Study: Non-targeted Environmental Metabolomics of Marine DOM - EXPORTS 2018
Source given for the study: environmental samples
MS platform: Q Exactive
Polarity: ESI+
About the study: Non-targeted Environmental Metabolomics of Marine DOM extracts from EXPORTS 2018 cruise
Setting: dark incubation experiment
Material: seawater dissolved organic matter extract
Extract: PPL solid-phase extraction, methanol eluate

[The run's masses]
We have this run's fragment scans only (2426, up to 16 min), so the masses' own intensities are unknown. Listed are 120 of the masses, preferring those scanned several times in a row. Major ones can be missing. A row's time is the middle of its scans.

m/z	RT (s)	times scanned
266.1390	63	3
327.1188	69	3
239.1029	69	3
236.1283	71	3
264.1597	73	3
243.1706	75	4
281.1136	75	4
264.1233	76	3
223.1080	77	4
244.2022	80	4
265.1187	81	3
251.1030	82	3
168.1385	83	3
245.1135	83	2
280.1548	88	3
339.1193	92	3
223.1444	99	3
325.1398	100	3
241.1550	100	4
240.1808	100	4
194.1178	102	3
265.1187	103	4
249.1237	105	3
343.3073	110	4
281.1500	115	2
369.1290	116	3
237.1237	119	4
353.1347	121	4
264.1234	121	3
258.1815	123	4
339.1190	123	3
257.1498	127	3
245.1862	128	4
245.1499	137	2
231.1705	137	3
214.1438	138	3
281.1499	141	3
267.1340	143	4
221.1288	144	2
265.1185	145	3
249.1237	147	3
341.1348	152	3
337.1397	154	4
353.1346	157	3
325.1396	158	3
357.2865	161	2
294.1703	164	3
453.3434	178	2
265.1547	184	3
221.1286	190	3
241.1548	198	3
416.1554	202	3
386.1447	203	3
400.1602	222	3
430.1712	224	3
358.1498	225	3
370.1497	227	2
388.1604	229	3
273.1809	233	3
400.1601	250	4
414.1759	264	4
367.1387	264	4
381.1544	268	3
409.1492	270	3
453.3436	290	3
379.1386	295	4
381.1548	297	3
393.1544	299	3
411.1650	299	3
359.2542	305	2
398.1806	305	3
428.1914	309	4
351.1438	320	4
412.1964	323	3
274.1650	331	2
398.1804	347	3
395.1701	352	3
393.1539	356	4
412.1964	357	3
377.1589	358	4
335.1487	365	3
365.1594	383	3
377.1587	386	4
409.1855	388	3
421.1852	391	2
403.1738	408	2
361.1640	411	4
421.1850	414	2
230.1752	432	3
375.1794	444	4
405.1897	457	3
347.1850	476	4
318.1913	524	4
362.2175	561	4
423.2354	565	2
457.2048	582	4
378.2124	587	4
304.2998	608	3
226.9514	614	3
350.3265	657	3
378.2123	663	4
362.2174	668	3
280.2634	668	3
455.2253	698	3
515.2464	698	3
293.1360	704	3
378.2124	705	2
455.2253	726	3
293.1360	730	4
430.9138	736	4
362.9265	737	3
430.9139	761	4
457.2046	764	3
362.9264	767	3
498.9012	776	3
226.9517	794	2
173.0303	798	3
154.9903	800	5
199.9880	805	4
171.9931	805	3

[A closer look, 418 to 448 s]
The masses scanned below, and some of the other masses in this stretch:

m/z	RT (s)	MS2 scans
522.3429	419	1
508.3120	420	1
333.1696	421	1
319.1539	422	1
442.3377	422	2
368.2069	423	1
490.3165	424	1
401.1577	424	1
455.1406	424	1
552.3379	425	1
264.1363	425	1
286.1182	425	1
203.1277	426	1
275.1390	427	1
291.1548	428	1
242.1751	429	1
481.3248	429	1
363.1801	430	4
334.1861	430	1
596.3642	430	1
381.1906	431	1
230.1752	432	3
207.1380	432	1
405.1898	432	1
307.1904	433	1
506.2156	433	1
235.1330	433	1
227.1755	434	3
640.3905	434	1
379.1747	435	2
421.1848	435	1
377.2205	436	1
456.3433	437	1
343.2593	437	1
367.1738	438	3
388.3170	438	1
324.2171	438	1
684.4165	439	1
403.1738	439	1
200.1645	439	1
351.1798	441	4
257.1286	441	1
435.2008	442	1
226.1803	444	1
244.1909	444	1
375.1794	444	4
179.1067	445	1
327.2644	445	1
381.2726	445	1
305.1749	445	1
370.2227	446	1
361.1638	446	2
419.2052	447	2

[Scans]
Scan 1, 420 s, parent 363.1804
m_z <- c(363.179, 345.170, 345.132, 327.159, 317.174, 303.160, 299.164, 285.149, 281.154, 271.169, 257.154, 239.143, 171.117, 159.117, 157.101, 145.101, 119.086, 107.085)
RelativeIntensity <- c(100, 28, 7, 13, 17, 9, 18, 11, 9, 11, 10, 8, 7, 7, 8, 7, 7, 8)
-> The ion is C20H27O6+.
Peaks:
- 363.179 C20H27O6+ (precursor)
- 345.170 C20H25O5+ (H2O lost)
- 327.159 C20H23O4+ (2 H2O lost)
- 317.174 C19H25O4+ (CH2O2 lost)
- 303.160 C18H23O4+ (C2H4O2 lost)
- 299.164 C19H23O3+ (CH2O2 + H2O lost)
- 285.149 C18H21O3+ (C2H6O3 lost)
- 281.154 C19H21O2+
- 271.169 C18H23O2+ (C2H4O4 lost)
- 257.154 C17H21O2+ (C3H6O4 lost)
- 239.143 C17H19O+ (C3H8O5 lost)
- 171.117 C13H15+ (C7H12O6 lost)
- 159.117 C12H15+
- 157.101 C12H13+
- 145.101 C11H13+
- 119.086 C9H11+
- 107.085 C8H11+

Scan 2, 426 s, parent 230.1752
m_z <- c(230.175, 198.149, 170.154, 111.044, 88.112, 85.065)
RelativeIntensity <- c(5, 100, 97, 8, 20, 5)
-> The ion is C12H24NO3+.
Peaks:
- 230.175 C12H24NO3+ (precursor)
- 198.149 C11H20NO2+ (CH4O lost)
- 170.154 C10H20NO+ (C2H4O2 lost)
- 111.044 C6H7O2+
- 88.112 C5H14N+ (C7H10O3 lost)
- 85.065 C5H9O+ (C7H15NO2 lost)

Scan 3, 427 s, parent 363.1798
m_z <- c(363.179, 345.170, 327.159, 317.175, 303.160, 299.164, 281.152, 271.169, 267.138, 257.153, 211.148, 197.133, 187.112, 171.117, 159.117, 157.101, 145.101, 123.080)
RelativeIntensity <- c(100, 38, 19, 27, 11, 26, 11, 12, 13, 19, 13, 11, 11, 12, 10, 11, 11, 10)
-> C20H27O6+; most likely C20H26O6 as [M+H]+. No structure assigned.
Peaks:
- 363.179 C20H27O6+ (precursor)
- 345.170 C20H25O5+ (H2O lost)
- 327.159 C20H23O4+ (2 H2O lost)
- 317.175 C19H25O4+ (CH2O2 lost)
- 303.160 C18H23O4+ (C2H4O2 lost)
- 299.164 C19H23O3+ (CH2O2 + H2O lost)
- 271.169 C18H23O2+ (C2H4O4 lost)
- 267.138 C18H19O2+
- 257.153 C17H21O2+ (C3H6O4 lost)
- 211.148 C16H19+ (C4H8O6 lost)
- 197.133 C15H17+ (C5H10O6 lost)
- 187.112 C13H15O+ (C7H12O5 lost)
- 171.117 C13H15+ (C7H12O6 lost)
- 159.117 C12H15+
- 157.101 C12H13+
- 145.101 C11H13+
- 123.080 C8H11O+

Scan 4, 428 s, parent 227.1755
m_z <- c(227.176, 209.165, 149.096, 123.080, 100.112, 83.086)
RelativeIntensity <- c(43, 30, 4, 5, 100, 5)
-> The ion is C12H23N2O2+.
Peaks:
- 227.176 C12H23N2O2+ (precursor)
- 209.165 C12H21N2O+ (H2O lost)
- 149.096 C10H13O+
- 123.080 C8H11O+ (C4H12N2O lost)
- 100.112 C6H14N+ (C6H9NO2 lost)
- 83.086 C6H11+ (C6H12N2O2 lost)

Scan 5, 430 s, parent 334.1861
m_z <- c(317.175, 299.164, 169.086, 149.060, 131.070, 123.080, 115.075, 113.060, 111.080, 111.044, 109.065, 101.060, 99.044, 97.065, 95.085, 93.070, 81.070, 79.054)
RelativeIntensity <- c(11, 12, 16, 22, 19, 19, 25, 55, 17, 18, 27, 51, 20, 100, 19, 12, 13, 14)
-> C15H28NO7+; most likely C15H24O7 as [M+NH4]+. No structure assigned.
Possible structures for C15H24O7 [M+NH4]+ (probability):
- CC1(C)OCC(C2OC(C)(C)OC2C2OC(C)(C)OC2=O)O1, p=11%
- not listed, p=89%
Peaks:
- 169.086 C9H13O3+ (C6H15NO4 lost)
- 149.060 C9H9O2+
- 131.070 C6H11O3+
- 123.080 C8H11O+
- 115.075 C6H11O2+
- 113.060 C6H9O2+
- 111.080 C7H11O+
- 111.044 C6H7O2+
- 109.065 C7H9O+
- 101.060 C5H9O2+
- 99.044 C5H7O2+
- 97.065 C6H9O+
- 95.085 C7H11+
- 93.070 C7H9+
- 81.070 C6H9+
- 79.054 C6H7+

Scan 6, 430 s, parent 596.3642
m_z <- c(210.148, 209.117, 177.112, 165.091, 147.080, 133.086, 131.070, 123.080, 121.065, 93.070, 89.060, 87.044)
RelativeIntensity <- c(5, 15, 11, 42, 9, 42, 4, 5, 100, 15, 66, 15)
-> Likely OCCOCCOCCOCCOCCOCCOCCOCCOCCOCCOCCOc1ccccc1 (C28H50O12, [M+NH4]+). Likely class: Phenol ethers.
Possible structures for C28H50O12 [M+NH4]+ (probability):
- OCCOCCOCCOCCOCCOCCOCCOCCOCCOCCOCCOc1ccccc1, p=77%
- not listed, p=23%
Peaks:
- 210.148 C12H20NO2+
- 209.117 C12H17O3+
- 177.112 C8H17O4+
- 165.091 C10H13O2+
- 147.080 C10H11O+
- 133.086 C6H13O3+
- 131.070 C6H11O3+
- 123.080 C8H11O+
- 121.065 C8H9O+
- 93.070 C7H9+
- 89.060 C4H9O2+
- 87.044 C4H7O2+

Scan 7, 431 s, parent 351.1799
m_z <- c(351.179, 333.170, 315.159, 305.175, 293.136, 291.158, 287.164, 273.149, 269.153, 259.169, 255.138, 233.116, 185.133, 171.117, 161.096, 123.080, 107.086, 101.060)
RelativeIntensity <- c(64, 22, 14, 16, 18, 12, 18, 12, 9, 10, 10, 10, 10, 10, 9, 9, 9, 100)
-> C19H27O6+; most likely C19H26O6 as [M+H]+. No structure assigned.
Peaks:
- 351.179 C19H27O6+ (precursor)
- 333.170 C19H25O5+ (H2O lost)
- 315.159 C19H23O4+ (2 H2O lost)
- 305.175 C18H25O4+ (CH2O2 lost)
- 287.164 C18H23O3+ (CH2O2 + H2O lost)
- 273.149 C17H21O3+ (C2H6O3 lost)
- 269.153 C18H21O2+
- 259.169 C17H23O2+ (C2H4O4 lost)
- 255.138 C17H19O2+
- 185.133 C14H17+ (C5H10O6 lost)
- 171.117 C13H15+ (C6H12O6 lost)
- 161.096 C11H13O+ (C8H14O5 lost)
- 123.080 C8H11O+
- 107.086 C8H11+
- 101.060 C5H9O2+

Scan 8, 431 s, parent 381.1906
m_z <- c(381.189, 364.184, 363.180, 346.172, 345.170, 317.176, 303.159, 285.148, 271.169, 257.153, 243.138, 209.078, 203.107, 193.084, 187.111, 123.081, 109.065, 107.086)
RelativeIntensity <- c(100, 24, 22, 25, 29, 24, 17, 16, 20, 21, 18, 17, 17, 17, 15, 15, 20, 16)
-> C20H29O7+; most likely C20H28O7 as [M+H]+. No structure assigned.
Peaks:
- 381.189 C20H29O7+ (precursor)
- 363.180 C20H27O6+ (H2O lost)
- 345.170 C20H25O5+ (2 H2O lost)
- 303.159 C18H23O4+ (C2H6O3 lost)
- 285.148 C18H21O3+
- 271.169 C18H23O2+ (C2H6O5 lost)
- 257.153 C17H21O2+ (C3H8O5 lost)
- 243.138 C16H19O2+ (C4H10O5 lost)
- 203.107 C13H15O2+ (C7H14O5 lost)
- 187.111 C13H15O+ (C7H14O6 lost)
- 123.081 C8H11O+
- 109.065 C7H9O+
- 107.086 C8H11+

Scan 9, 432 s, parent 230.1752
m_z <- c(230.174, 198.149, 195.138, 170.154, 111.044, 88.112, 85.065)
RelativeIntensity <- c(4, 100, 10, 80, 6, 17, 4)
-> C12H24NO3+; most likely C12H23NO3 as [M+H]+. No structure assigned.
Peaks:
- 230.174 C12H24NO3+ (precursor)
- 198.149 C11H20NO2+ (CH4O lost)
- 195.138 C12H19O2+ (H2O + NH3 lost)
- 170.154 C10H20NO+ (C2H4O2 lost)
- 111.044 C6H7O2+
- 88.112 C5H14N+ (C7H10O3 lost)
- 85.065 C5H9O+ (C7H15NO2 lost)

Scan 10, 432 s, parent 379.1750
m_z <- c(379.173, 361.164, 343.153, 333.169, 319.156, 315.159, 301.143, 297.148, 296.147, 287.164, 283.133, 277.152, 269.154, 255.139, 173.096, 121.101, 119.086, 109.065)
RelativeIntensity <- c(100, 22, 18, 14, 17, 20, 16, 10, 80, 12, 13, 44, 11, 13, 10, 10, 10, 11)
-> C20H27O7+; most likely C20H26O7 as [M+H]+. No structure assigned.
Peaks:
- 379.173 C20H27O7+ (precursor)
- 361.164 C20H25O6+ (H2O lost)
- 343.153 C20H23O5+ (2 H2O lost)
- 333.169 C19H25O5+ (CH2O2 lost)
- 315.159 C19H23O4+ (CH2O2 + H2O lost)
- 301.143 C18H21O4+ (C2H6O3 lost)
- 287.164 C18H23O3+ (C2H4O4 lost)
- 283.133 C18H19O3+
- 269.154 C18H21O2+ (C2H6O5 lost)
- 173.096 C12H13O+
- 121.101 C9H13+
- 119.086 C9H11+
- 109.065 C7H9O+

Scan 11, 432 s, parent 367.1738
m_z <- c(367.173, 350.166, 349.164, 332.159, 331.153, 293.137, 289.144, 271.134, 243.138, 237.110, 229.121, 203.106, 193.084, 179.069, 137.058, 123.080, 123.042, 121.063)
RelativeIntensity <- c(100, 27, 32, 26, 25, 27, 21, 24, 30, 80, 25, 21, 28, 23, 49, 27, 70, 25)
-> The ion is C19H27O7+. This scan alone may not settle the call.

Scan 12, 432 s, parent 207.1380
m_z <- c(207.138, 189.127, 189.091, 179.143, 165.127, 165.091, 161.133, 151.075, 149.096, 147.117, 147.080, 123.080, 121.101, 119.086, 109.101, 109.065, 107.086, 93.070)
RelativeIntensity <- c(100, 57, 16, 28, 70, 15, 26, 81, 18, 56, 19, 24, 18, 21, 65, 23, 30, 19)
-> The ion is C13H19O2+.
Peaks:
- 207.138 C13H19O2+ (precursor)
- 189.127 C13H17O+ (H2O lost)
- 179.143 C12H19O+ (CO lost)
- 165.127 C11H17O+ (C2H2O lost)
- 165.091 C10H13O2+ (C3H6 lost)
- 161.133 C12H17+ (CH2O2 lost)
- 151.075 C9H11O2+ (C4H8 lost)
- 149.096 C10H13O+ (C3H6O lost)
- 147.117 C11H15+ (C2H4O2 lost)
- 147.080 C10H11O+ (C3H8O lost)
- 123.080 C8H11O+ (C5H8O lost)
- 121.101 C9H13+ (C4H6O2 lost)
- 119.086 C9H11+ (C4H8O2 lost)
- 109.101 C8H13+ (C5H6O2 lost)
- 109.065 C7H9O+ (C6H10O lost)
- 107.086 C8H11+ (C5H8O2 lost)
- 93.070 C7H9+ (C6H10O2 lost)

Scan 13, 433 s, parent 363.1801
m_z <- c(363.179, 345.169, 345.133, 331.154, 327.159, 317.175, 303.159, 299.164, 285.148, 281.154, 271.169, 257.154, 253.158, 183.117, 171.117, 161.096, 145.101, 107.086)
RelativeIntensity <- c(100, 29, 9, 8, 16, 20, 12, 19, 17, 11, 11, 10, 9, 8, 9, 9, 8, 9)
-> The ion is C20H27O6+.
Peaks:
- 363.179 C20H27O6+ (precursor)
- 345.169 C20H25O5+ (H2O lost)
- 331.154 C19H23O5+ (CH4O lost)
- 327.159 C20H23O4+ (2 H2O lost)
- 317.175 C19H25O4+ (CH2O2 lost)
- 303.159 C18H23O4+ (C2H4O2 lost)
- 299.164 C19H23O3+ (CH2O2 + H2O lost)
- 285.148 C18H21O3+ (C2H6O3 lost)
- 281.154 C19H21O2+
- 271.169 C18H23O2+ (C2H4O4 lost)
- 257.154 C17H21O2+ (C3H6O4 lost)
- 253.158 C18H21O+ (C2H6O5 lost)
- 183.117 C14H15+ (C6H12O6 lost)
- 171.117 C13H15+ (C7H12O6 lost)
- 161.096 C11H13O+
- 145.101 C11H13+
- 107.086 C8H11+

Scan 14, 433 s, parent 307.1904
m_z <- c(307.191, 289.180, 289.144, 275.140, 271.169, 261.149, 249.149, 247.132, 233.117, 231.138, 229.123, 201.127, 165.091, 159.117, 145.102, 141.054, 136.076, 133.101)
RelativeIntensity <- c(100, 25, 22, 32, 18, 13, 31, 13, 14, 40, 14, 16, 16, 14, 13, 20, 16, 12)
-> The ion is C18H27O4+.
Peaks:
- 307.191 C18H27O4+ (precursor)
- 289.180 C18H25O3+ (H2O lost)
- 271.169 C18H23O2+ (2 H2O lost)
- 261.149 C16H21O3+ (C2H6O lost)
- 249.149 C15H21O3+ (C3H6O lost)
- 233.117 C14H17O3+ (C4H10O lost)
- 231.138 C15H19O2+ (C3H8O2 lost)
- 229.123 C15H17O2+
- 201.127 C14H17O+ (C4H10O3 lost)
- 165.091 C10H13O2+ (C8H14O2 lost)
- 159.117 C12H15+ (C6H12O4 lost)
- 145.102 C11H13+ (C7H14O4 lost)
- 141.054 C7H9O3+ (C11H18O lost)
- 133.101 C10H13+ (C8H14O4 lost)

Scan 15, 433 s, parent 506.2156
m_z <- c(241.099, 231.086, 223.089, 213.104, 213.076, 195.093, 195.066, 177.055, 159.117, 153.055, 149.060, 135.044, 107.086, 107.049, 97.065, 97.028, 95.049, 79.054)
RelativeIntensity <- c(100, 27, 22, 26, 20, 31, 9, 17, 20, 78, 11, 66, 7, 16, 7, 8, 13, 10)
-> Small ions: 159.117 C12H15+, 153.055 C8H9O3+, 107.086 C8H11+, 107.049 C7H7O+, 97.065 C6H9O+, 97.028 C5H5O2+, 95.049 C6H7O+, 79.054 C6H7+. Ranked ion formulas (unconfirmed): C22H37NO10P+, score 0.19.

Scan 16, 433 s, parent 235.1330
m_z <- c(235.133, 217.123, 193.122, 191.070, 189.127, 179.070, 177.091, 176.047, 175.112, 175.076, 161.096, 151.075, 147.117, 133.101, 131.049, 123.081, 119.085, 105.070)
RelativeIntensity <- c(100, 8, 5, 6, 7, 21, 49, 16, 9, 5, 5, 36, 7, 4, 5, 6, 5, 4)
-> The ion is C14H19O3+.
Peaks:
- 235.133 C14H19O3+ (precursor)
- 217.123 C14H17O2+ (H2O lost)
- 193.122 C12H17O2+ (C2H2O lost)
- 191.070 C11H11O3+ (C3H8 lost)
- 189.127 C13H17O+ (CH2O2 lost)
- 179.070 C10H11O3+ (C4H8 lost)
- 177.091 C11H13O2+ (C3H6O lost)
- 175.112 C12H15O+ (C2H4O2 lost)
- 175.076 C11H11O2+ (C3H8O lost)
- 161.096 C11H13O+ (C3H6O2 lost)
- 151.075 C9H11O2+ (C5H8O lost)
- 147.117 C11H15+ (C3H4O3 lost)
- 133.101 C10H13+ (C4H6O3 lost)
- 131.049 C9H7O+ (C5H12O2 lost)
- 123.081 C8H11O+ (C6H8O2 lost)
- 119.085 C9H11+ (C5H8O3 lost)
- 105.070 C8H9+ (C6H10O3 lost)

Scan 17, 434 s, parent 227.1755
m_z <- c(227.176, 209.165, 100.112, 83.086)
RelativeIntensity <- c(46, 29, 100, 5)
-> The ion is C12H23N2O2+.
Peaks:
- 227.176 C12H23N2O2+ (precursor)
- 209.165 C12H21N2O+ (H2O lost)
- 100.112 C6H14N+ (C6H9NO2 lost)
- 83.086 C6H11+ (C6H12N2O2 lost)

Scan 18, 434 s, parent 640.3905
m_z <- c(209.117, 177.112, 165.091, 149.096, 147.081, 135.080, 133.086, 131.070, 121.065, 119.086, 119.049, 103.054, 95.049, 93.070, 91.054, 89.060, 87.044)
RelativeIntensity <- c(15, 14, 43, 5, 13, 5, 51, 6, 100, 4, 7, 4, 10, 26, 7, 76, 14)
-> Likely OCCOCCOCCOCCOCCOCCOCCOCCOCCOCCOCCOCCOc1ccccc1 (C30H54O13, [M+NH4]+).
Possible structures for C30H54O13 [M+NH4]+ (probability):
- OCCOCCOCCOCCOCCOCCOCCOCCOCCOCCOCCOCCOc1ccccc1, p=75%
- not listed, p=25%
Peaks:
- 209.117 C12H17O3+
- 177.112 C8H17O4+
- 165.091 C10H13O2+
- 149.096 C10H13O+
- 147.081 C10H11O+
- 135.080 C9H11O+
- 133.086 C6H13O3+
- 131.070 C6H11O3+
- 121.065 C8H9O+
- 119.086 C9H11+
- 119.049 C8H7O+
- 103.054 C8H7+
- 95.049 C6H7O+
- 93.070 C7H9+
- 91.054 C7H7+
- 89.060 C4H9O2+
- 87.044 C4H7O2+

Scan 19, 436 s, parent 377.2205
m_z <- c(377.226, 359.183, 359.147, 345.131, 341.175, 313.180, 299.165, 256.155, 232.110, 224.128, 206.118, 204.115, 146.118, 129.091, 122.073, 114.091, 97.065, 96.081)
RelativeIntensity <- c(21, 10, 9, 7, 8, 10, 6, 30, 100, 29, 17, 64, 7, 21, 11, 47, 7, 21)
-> Small ions: 146.118 C7H16NO2+, 129.091 C7H13O2+, 114.091 C6H12NO+, 97.065 C6H9O+, 96.081 C6H10N+. Ranked ion formulas (unconfirmed): C17H34N2O5P+, score 0.16.

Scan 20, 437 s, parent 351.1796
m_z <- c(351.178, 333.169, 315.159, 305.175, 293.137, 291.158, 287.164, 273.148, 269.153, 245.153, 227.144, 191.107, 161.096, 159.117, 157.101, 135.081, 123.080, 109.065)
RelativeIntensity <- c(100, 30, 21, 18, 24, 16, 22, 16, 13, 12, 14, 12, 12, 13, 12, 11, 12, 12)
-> C19H27O6+; most likely C19H26O6 as [M+H]+. No structure assigned.
Peaks:
- 351.178 C19H27O6+ (precursor)
- 333.169 C19H25O5+ (H2O lost)
- 315.159 C19H23O4+ (2 H2O lost)
- 305.175 C18H25O4+ (CH2O2 lost)
- 287.164 C18H23O3+ (CH2O2 + H2O lost)
- 273.148 C17H21O3+ (C2H6O3 lost)
- 269.153 C18H21O2+
- 245.153 C16H21O2+ (C3H6O4 lost)
- 227.144 C16H19O+ (C3H8O5 lost)
- 191.107 C12H15O2+ (C7H12O4 lost)
- 161.096 C11H13O+ (C8H14O5 lost)
- 159.117 C12H15+ (C7H12O6 lost)
- 157.101 C12H13+ (C7H14O6 lost)
- 135.081 C9H11O+
- 123.080 C8H11O+
- 109.065 C7H9O+

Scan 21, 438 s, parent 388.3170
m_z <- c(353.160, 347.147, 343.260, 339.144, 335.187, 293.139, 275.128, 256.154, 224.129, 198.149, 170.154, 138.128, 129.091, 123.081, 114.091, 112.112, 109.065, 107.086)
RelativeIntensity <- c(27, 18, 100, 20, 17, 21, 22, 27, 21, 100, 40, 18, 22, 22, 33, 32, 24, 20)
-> Tentative composition C20H42N3O4+. This spectrum alone may not be enough to confirm it.
Peaks:
- 343.260 C18H35N2O4+ (C2H7N lost)
- 198.149 C11H20NO2+ (C9H22N2O2 lost)
- 170.154 C10H20NO+
- 138.128 C9H16N+
- 129.091 C7H13O2+
- 123.081 C8H11O+
- 114.091 C6H12NO+
- 112.112 C7H14N+
- 109.065 C7H9O+
- 107.086 C8H11+

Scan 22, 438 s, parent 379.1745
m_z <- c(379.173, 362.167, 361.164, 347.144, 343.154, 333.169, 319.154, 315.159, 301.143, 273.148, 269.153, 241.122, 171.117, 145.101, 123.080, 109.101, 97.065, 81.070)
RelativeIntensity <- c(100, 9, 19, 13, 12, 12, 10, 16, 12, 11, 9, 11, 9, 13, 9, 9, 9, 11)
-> C20H27O7+; most likely C20H26O7 as [M+H]+. No structure assigned.
Peaks:
- 379.173 C20H27O7+ (precursor)
- 361.164 C20H25O6+ (H2O lost)
- 343.154 C20H23O5+ (2 H2O lost)
- 333.169 C19H25O5+ (CH2O2 lost)
- 319.154 C18H23O5+ (C2H4O2 lost)
- 315.159 C19H23O4+ (CH2O2 + H2O lost)
- 301.143 C18H21O4+ (C2H6O3 lost)
- 273.148 C17H21O3+ (C3H6O4 lost)
- 269.153 C18H21O2+ (C2H6O5 lost)
- 241.122 C16H17O2+ (C4H10O5 lost)
- 171.117 C13H15+
- 145.101 C11H13+
- 123.080 C8H11O+
- 109.101 C8H13+
- 97.065 C6H9O+
- 81.070 C6H9+

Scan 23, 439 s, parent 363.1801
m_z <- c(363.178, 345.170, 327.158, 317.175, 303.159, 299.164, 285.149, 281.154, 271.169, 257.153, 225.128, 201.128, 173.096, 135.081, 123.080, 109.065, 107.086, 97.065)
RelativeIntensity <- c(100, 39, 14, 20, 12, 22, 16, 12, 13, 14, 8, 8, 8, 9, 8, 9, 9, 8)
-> C20H27O6+; most likely C20H26O6 as [M+H]+. No structure assigned.
Peaks:
- 363.178 C20H27O6+ (precursor)
- 345.170 C20H25O5+ (H2O lost)
- 327.158 C20H23O4+ (2 H2O lost)
- 317.175 C19H25O4+ (CH2O2 lost)
- 303.159 C18H23O4+ (C2H4O2 lost)
- 299.164 C19H23O3+ (CH2O2 + H2O lost)
- 285.149 C18H21O3+ (C2H6O3 lost)
- 281.154 C19H21O2+
- 271.169 C18H23O2+ (C2H4O4 lost)
- 257.153 C17H21O2+ (C3H6O4 lost)
- 225.128 C16H17O+ (C4H10O5 lost)
- 201.128 C14H17O+ (C6H10O5 lost)
- 173.096 C12H13O+ (C8H14O5 lost)
- 135.081 C9H11O+
- 123.080 C8H11O+
- 109.065 C7H9O+
- 107.086 C8H11+
- 97.065 C6H9O+

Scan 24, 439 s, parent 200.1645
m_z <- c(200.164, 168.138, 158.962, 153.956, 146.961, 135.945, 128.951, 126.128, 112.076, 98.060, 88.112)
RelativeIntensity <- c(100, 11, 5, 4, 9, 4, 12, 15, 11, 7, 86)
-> The ion is C11H22NO2+.
Peaks:
- 200.164 C11H22NO2+ (precursor)
- 168.138 C10H18NO+ (CH4O lost)
- 126.128 C8H16N+ (C3H6O2 lost)
- 112.076 C6H10NO+ (C5H12O lost)
- 98.060 C5H8NO+ (C6H14O lost)
- 88.112 C5H14N+ (C6H8O2 lost)

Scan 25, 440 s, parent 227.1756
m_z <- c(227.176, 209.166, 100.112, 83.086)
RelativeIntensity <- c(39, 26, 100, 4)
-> The ion is C12H23N2O2+.
Peaks:
- 227.176 C12H23N2O2+ (precursor)
- 100.112 C6H14N+ (C6H9NO2 lost)
- 83.086 C6H11+ (C6H12N2O2 lost)

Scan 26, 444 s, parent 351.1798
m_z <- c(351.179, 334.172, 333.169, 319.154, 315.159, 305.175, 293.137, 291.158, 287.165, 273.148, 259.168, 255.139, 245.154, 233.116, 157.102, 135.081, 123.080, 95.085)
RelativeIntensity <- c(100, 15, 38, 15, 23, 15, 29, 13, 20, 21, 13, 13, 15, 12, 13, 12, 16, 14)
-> C19H27O6+; most likely C19H26O6 as [M+H]+. No structure assigned.
Peaks:
- 351.179 C19H27O6+ (precursor)
- 333.169 C19H25O5+ (H2O lost)
- 319.154 C18H23O5+ (CH4O lost)
- 315.159 C19H23O4+ (2 H2O lost)
- 305.175 C18H25O4+ (CH2O2 lost)
- 287.165 C18H23O3+ (CH2O2 + H2O lost)
- 273.148 C17H21O3+ (C2H6O3 lost)
- 259.168 C17H23O2+ (C2H4O4 lost)
- 255.139 C17H19O2+
- 245.154 C16H21O2+ (C3H6O4 lost)
- 157.102 C12H13+ (C7H14O6 lost)
- 135.081 C9H11O+
- 123.080 C8H11O+
- 95.085 C7H11+

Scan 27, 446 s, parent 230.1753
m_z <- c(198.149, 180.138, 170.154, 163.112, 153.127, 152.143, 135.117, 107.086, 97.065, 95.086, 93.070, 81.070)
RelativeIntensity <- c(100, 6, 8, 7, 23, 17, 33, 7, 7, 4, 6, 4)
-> C12H24NO3+; most likely C12H23NO3 as [M+H]+. No structure assigned.
Peaks:
- 198.149 C11H20NO2+ (CH4O lost)
- 180.138 C11H18NO+
- 170.154 C10H20NO+ (C2H4O2 lost)
- 163.112 C11H15O+
- 153.127 C10H17O+ (C2H7NO2 lost)
- 152.143 C10H18N+ (C2H6O3 lost)
- 135.117 C10H15+
- 107.086 C8H11+
- 97.065 C6H9O+ (C6H15NO2 lost)
- 95.086 C7H11+ (C5H13NO3 lost)
- 93.070 C7H9+
- 81.070 C6H9+ (C6H15NO3 lost)

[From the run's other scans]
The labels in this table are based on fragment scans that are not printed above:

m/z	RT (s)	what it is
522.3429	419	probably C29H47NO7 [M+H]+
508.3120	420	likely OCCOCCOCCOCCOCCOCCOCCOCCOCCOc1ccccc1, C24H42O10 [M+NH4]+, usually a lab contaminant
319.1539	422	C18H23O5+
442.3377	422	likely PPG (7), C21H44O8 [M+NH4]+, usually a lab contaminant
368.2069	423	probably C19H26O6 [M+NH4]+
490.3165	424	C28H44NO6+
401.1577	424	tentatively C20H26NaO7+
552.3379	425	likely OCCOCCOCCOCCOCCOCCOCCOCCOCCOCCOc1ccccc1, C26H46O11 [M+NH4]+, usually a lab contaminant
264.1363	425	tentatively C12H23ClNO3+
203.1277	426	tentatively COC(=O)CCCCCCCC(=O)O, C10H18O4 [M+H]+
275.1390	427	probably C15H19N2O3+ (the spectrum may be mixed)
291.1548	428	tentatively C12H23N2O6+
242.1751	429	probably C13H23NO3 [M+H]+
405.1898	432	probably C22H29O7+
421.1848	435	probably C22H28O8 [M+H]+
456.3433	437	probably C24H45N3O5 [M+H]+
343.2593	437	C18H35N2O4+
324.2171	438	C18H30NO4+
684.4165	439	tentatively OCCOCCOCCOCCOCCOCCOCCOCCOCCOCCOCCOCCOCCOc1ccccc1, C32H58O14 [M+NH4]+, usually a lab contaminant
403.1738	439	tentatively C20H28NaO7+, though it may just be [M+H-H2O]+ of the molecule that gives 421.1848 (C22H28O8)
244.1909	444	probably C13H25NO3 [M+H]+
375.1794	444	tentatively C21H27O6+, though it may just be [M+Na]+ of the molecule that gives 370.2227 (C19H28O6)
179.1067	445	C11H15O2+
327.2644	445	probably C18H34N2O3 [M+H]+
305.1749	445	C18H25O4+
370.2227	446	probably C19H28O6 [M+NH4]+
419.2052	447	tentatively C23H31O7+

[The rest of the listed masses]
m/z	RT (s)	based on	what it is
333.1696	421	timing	probably [M+H-H2O]+ of the molecule that gives 368.2069 (C19H26O6)
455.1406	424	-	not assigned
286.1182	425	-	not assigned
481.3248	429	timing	probably [2M+Na]+ of the molecule that gives 230.1752 (C12H23NO3)
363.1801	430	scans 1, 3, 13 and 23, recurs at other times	probably C20H26O6 [M+H]+ (perhaps background, or a peak's tail)
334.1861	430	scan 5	probably C15H24O7 [M+NH4]+
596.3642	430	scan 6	likely OCCOCCOCCOCCOCCOCCOCCOCCOCCOCCOCCOc1ccccc1, C28H50O12 [M+NH4]+, usually a lab contaminant
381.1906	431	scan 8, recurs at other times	probably C20H28O7 [M+H]+ (perhaps background, or a peak's tail)
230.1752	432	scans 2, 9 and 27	probably C12H23NO3 [M+H]+
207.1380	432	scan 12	C13H19O2+
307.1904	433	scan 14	C18H27O4+
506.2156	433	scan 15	not assigned
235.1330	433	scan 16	C14H19O3+
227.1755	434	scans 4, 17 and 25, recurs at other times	C12H23N2O2+ (perhaps background, or a peak's tail)
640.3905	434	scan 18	likely OCCOCCOCCOCCOCCOCCOCCOCCOCCOCCOCCOCCOc1ccccc1, C30H54O13 [M+NH4]+, usually a lab contaminant
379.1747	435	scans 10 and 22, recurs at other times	probably C20H26O7 [M+H]+ (perhaps background, or a peak's tail)
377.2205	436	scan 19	not assigned
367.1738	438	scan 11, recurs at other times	probably C19H27O7+ (perhaps background, or a peak's tail)
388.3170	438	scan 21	tentatively C20H42N3O4+
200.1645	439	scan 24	C11H22NO2+
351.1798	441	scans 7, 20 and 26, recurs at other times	probably C19H26O6 [M+H]+ (perhaps background, or a peak's tail)
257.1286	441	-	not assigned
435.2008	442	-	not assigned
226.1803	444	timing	probably [M+H-H2O]+ of the molecule that gives 244.1909 (C13H25NO3)
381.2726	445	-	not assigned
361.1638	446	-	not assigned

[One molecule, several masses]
- At 423 s, 2 masses probably come from one molecule, C19H26O6: 368.2069 [M+NH4]+ and 333.1696 [M+H-H2O]+.
- At 432 s, 2 masses probably come from one molecule, C12H23NO3: 230.1752 [M+H]+ and 481.3248 [2M+Na]+.
- At 444 s, 2 masses probably come from one molecule, C13H25NO3: 244.1909 [M+H]+ and 226.1803 [M+H-H2O]+.